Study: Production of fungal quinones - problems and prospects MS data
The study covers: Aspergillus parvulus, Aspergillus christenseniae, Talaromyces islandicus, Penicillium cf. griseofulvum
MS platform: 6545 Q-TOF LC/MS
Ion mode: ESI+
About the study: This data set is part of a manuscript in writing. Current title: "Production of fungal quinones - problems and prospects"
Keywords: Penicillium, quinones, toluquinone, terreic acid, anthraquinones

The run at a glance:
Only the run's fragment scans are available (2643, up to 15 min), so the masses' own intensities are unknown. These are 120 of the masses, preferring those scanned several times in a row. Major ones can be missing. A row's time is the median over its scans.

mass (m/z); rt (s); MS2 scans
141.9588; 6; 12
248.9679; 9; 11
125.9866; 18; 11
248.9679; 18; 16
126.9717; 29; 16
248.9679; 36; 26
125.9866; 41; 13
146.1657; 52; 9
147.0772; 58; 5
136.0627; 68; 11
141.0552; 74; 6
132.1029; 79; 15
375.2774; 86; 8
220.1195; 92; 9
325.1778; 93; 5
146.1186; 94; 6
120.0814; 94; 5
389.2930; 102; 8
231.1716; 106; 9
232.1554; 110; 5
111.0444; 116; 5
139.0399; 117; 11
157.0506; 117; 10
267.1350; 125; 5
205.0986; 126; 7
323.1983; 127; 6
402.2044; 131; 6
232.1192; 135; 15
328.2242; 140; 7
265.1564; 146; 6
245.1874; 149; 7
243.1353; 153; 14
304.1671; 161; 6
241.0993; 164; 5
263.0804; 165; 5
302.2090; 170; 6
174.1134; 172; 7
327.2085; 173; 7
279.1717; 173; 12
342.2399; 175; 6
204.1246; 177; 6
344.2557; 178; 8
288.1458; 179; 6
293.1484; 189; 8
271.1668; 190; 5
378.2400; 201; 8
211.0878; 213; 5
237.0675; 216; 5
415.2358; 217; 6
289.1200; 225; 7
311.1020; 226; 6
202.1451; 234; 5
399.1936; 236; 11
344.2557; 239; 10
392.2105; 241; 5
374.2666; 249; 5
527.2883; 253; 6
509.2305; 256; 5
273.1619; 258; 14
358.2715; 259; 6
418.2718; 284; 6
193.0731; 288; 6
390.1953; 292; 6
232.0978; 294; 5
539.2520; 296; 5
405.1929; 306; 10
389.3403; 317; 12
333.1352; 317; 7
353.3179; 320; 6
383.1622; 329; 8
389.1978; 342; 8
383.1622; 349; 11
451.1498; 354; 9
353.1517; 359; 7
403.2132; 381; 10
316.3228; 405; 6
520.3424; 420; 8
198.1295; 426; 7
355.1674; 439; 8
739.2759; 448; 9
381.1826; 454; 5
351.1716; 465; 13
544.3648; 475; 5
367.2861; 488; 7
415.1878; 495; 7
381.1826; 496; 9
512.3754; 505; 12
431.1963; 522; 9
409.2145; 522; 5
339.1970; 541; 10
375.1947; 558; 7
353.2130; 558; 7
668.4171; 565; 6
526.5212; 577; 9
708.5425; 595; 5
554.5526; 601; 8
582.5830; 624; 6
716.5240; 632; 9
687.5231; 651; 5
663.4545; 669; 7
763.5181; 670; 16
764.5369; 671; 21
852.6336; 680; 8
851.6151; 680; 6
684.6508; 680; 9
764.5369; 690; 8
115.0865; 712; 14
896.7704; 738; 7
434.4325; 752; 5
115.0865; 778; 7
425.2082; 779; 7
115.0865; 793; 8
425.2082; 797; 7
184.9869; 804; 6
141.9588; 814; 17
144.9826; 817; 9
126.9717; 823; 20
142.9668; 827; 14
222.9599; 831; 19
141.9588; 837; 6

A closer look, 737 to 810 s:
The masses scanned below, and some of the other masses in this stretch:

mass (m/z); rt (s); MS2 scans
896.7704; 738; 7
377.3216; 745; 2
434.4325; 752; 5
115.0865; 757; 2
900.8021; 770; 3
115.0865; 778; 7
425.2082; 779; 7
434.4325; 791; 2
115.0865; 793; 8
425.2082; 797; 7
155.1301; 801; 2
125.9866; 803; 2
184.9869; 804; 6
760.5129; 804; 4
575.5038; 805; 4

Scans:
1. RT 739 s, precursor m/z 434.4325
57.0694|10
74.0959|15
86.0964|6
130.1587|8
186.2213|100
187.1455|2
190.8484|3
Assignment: Fragments with one fitting formula: 130.1587 C8H20N+, 86.0964 C5H12N+, 74.0959 C4H12N+, 57.0694 C4H9+. No formula scored well. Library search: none.

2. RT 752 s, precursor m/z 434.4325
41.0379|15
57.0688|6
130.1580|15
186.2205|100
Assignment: Fragments with one fitting formula: 130.1580 C8H20N+, 57.0688 C4H9+, 41.0379 C3H5+. No formula scored well. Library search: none.

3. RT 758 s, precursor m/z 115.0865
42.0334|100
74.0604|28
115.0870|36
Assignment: Ion formula probably C5H11N2O+. A better scan would help confirm this.
Assigned peaks: m/z 115.0870 C5H11N2O+ (precursor); m/z 74.0604 C3H8NO+ loss of C2H3N; m/z 42.0334 C2H4N+ loss of C3H7NO

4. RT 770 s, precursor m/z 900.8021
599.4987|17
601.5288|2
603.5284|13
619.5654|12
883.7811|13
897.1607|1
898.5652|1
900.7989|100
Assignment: triacylglycerol; TG 54:4; C57H102O6; [M+NH4]+.
Assigned peaks: m/z 900.7989 C57H106NO6+ (precursor); m/z 619.5654 C40H75O4+; m/z 603.5284 C39H71O4+; m/z 599.4987 C39H67O4+

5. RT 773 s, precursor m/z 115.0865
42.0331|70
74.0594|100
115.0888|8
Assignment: Ion formula probably C5H11N2O+. A better scan would help confirm this.
Assigned peaks: m/z 74.0594 C3H8NO+ loss of C2H3N; m/z 42.0331 C2H4N+ loss of C3H7NO

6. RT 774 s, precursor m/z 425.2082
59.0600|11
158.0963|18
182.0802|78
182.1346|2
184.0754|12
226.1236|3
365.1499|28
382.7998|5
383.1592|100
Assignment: Neutral losses: C3H6 to 383.1592. Fragments with one fitting formula: 158.0963 C11H12N+, 59.0600 C2H7N2+. Candidate ion formulas, none certain: C24H29N2O5+, score 0.18. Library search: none.

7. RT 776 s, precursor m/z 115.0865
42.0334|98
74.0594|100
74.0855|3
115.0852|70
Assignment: Ion formula probably C5H11N2O+. A better scan would help confirm this.
Assigned peaks: m/z 115.0852 C5H11N2O+ (precursor); m/z 74.0594 C3H8NO+ loss of C2H3N; m/z 42.0334 C2H4N+ loss of C3H7NO

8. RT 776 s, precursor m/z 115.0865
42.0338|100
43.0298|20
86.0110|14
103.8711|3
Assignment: Ion formula probably C5H11N2O+.
Chance of each structure for C5H12N2O2 [M+H-H2O]+: Ornithine, NCCCC(N)C(=O)O 0.10; not listed 0.90
Assigned peaks: m/z 42.0338 C2H4N+ loss of C3H7NO

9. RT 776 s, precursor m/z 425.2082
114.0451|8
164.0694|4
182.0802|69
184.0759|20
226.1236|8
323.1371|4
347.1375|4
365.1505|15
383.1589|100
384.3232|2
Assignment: Neutral losses: C3H6 to 383.1589. Candidate ion formulas, none certain: C24H29N2O5+, score 0.21. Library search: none.

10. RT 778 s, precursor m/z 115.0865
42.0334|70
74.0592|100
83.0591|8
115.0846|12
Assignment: Ion formula probably C5H11N2O+. A better scan would help confirm this.
Assigned peaks: m/z 83.0591 C4H7N2+ loss of CH4O; m/z 74.0592 C3H8NO+ loss of C2H3N; m/z 42.0334 C2H4N+ loss of C3H7NO

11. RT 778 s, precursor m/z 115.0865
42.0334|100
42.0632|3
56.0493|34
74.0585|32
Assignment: Ion formula probably C5H11N2O+. A better scan would help confirm this.
Assigned peaks: m/z 56.0493 C3H6N+ loss of C2H5NO; m/z 42.0334 C2H4N+ loss of C3H7NO

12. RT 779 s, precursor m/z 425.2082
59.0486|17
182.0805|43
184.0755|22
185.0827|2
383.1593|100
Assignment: Neutral losses: C3H6 to 383.1593. Fragments with one fitting formula: 59.0486 C3H7O+. Candidate ion formulas, none certain: C24H29N2O5+, score 0.25. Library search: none.

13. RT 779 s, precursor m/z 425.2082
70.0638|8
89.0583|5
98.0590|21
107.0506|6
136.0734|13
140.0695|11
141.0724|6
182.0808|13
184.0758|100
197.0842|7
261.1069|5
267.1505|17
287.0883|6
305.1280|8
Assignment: Fragments with one fitting formula: 89.0583 C4H9O2+, 70.0638 C4H8N+. No formula scored well. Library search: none.

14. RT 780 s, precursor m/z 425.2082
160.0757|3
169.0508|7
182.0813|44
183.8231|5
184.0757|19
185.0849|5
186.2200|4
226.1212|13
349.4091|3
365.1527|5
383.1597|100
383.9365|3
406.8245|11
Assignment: Neutral losses: C3H6 to 383.1597. Candidate ion formulas, none certain: C24H29N2O5+, score 0.18. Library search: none.

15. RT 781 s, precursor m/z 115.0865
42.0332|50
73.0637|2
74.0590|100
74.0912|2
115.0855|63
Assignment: Ion formula probably C5H11N2O+. A better scan would help confirm this.
Assigned peaks: m/z 115.0855 C5H11N2O+ (precursor); m/z 74.0590 C3H8NO+ loss of C2H3N; m/z 42.0332 C2H4N+ loss of C3H7NO

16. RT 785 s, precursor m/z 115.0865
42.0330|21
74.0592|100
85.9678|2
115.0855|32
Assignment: Ion formula probably C5H11N2O+. A better scan would help confirm this.
Assigned peaks: m/z 115.0855 C5H11N2O+ (precursor); m/z 74.0592 C3H8NO+ loss of C2H3N; m/z 42.0330 C2H4N+ loss of C3H7NO

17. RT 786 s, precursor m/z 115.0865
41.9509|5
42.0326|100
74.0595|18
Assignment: Ion C5H11N2O+, likely [M+H]+ of C5H10N2O; structure open. A better scan would help confirm this.
Assigned peaks: m/z 74.0595 C3H8NO+ loss of C2H3N; m/z 42.0326 C2H4N+ loss of C3H7NO

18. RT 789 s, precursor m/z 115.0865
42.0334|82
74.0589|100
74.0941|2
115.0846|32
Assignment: Ion formula probably C5H11N2O+. A better scan would help confirm this.
Assigned peaks: m/z 74.0589 C3H8NO+ loss of C2H3N; m/z 42.0334 C2H4N+ loss of C3H7NO

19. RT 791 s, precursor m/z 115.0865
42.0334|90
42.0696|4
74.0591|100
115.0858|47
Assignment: Ion formula probably C5H11N2O+. A better scan would help confirm this.
Assigned peaks: m/z 115.0858 C5H11N2O+ (precursor); m/z 74.0591 C3H8NO+ loss of C2H3N; m/z 42.0334 C2H4N+ loss of C3H7NO

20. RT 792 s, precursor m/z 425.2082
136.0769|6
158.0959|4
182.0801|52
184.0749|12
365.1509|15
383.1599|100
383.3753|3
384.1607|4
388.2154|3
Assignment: Ion formula probably C24H29N2O5+. A better scan would help confirm this.
Assigned peaks: m/z 383.1599 C21H23N2O5+ loss of C3H6; m/z 365.1509 C21H21N2O4+ loss of C3H8O; m/z 184.0749 C12H10NO+; m/z 182.0801 C9H12NO3+

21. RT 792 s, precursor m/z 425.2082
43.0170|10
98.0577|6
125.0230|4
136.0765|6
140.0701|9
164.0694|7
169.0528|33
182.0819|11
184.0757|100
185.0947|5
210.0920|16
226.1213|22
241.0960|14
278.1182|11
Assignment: Fragments with one fitting formula: 136.0765 C8H10NO+, 43.0170 C2H3O+. Candidate ion formulas, none certain: C24H29N2O5+, score 0.14. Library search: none.

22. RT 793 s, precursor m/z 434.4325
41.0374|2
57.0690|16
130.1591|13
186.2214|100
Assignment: Fragments with one fitting formula: 130.1591 C8H20N+, 57.0690 C4H9+. No formula scored well. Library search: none.

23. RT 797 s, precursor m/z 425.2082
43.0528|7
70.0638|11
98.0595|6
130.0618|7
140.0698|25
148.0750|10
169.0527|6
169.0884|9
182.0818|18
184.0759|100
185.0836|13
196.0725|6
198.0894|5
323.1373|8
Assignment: Fragments with one fitting formula: 70.0638 C4H8N+. Candidate ion formulas, none certain: C24H29N2O5+, score 0.12. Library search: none.

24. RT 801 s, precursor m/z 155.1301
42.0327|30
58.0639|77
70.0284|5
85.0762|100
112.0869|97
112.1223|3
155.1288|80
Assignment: Ion C7H15N4+, likely [M+H]+ of C7H14N4; structure open.
Chance of each structure for C7H14N4 [M+H]+: 1,3,6,8-tetrazatricyclo[4.3.1.13,8]undecane, C1CN2CN3CN1CN(C2)C3 0.26; 2-methyl-1,3,5,7-tetrazatricyclo[3.3.1.13,7]decane, CC1N2CN3CN(C2)CN1C3 0.09; CN1CN2CC(=N)CN(C1)C2 (in silico) 0.04; not listed 0.61
Assigned peaks: m/z 155.1288 C7H15N4+ (precursor); m/z 112.0869 C5H10N3+ loss of C2H5N; m/z 85.0762 C4H9N2+ loss of C3H6N2; m/z 58.0639 C3H8N+ loss of C4H7N3; m/z 42.0327 C2H4N+

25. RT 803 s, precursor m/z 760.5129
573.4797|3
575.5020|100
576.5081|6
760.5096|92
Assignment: Lipid: PS 34:2 (C40H74NO10P, [M+H]+).
Assigned peaks: m/z 760.5096 C40H75NO10P+ (precursor); m/z 575.5020 C37H67O4+

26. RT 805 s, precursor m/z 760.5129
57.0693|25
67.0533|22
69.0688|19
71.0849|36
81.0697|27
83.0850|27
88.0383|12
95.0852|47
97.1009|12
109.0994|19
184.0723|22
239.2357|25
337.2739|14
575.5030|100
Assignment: [M+H]+ of PS 34:2, C40H74NO10P (rule-based lipid annotation).
Assigned peaks: m/z 575.5030 C37H67O4+; m/z 337.2739 C21H37O3+; m/z 239.2357 C16H31O+; m/z 97.1009 C7H13+; m/z 95.0852 C7H11+; m/z 88.0383 C3H6NO2+; m/z 83.0850 C6H11+; m/z 81.0697 C6H9+; m/z 71.0849 C5H11+; m/z 69.0688 C5H9+; m/z 67.0533 C5H7+; m/z 57.0693 C4H9+

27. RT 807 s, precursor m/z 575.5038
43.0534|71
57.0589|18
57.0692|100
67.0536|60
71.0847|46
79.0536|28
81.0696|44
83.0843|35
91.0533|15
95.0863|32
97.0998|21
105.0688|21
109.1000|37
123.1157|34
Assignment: Precursor ion composition C37H67O4+; no structure assigned.
Assigned peaks: m/z 123.1157 C9H15+; m/z 109.1000 C8H13+; m/z 105.0688 C8H9+; m/z 97.0998 C7H13+; m/z 95.0863 C7H11+; m/z 91.0533 C7H7+; m/z 83.0843 C6H11+; m/z 81.0696 C6H9+; m/z 79.0536 C6H7+; m/z 71.0847 C5H11+; m/z 67.0536 C5H7+; m/z 57.0692 C4H9+; m/z 43.0534 C3H7+

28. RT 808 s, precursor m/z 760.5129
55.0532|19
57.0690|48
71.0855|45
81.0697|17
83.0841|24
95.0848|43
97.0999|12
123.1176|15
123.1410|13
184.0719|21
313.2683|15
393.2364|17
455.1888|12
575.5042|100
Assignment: Fragments are those of a phosphatidylserine. Mass fits PS 34:2, C40H74NO10P, as [M+H]+.
Assigned peaks: m/z 575.5042 C37H67O4+; m/z 393.2364 C19H38O6P+; m/z 123.1176 C9H15+; m/z 97.0999 C7H13+; m/z 95.0848 C7H11+; m/z 83.0841 C6H11+; m/z 81.0697 C6H9+; m/z 71.0855 C5H11+; m/z 57.0690 C4H9+; m/z 55.0532 C4H7+

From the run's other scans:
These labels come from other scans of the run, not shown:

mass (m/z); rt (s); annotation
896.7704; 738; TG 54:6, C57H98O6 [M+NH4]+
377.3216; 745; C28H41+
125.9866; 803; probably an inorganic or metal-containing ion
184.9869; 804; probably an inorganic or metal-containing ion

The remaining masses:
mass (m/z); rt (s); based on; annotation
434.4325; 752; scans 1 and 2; not assigned
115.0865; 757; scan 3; tentatively C5H11N2O+
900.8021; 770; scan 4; TG 54:4, C57H102O6 [M+NH4]+
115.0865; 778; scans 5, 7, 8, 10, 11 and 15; tentatively C5H11N2O+
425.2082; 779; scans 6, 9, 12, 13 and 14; not assigned
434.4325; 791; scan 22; not assigned
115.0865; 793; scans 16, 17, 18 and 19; probably C5H10N2O [M+H]+
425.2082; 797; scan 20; tentatively C24H29N2O5+
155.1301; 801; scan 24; probably C7H14N4 [M+H]+
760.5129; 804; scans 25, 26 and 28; PS 34:2, C40H74NO10P [M+H]+
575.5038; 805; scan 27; C37H67O4+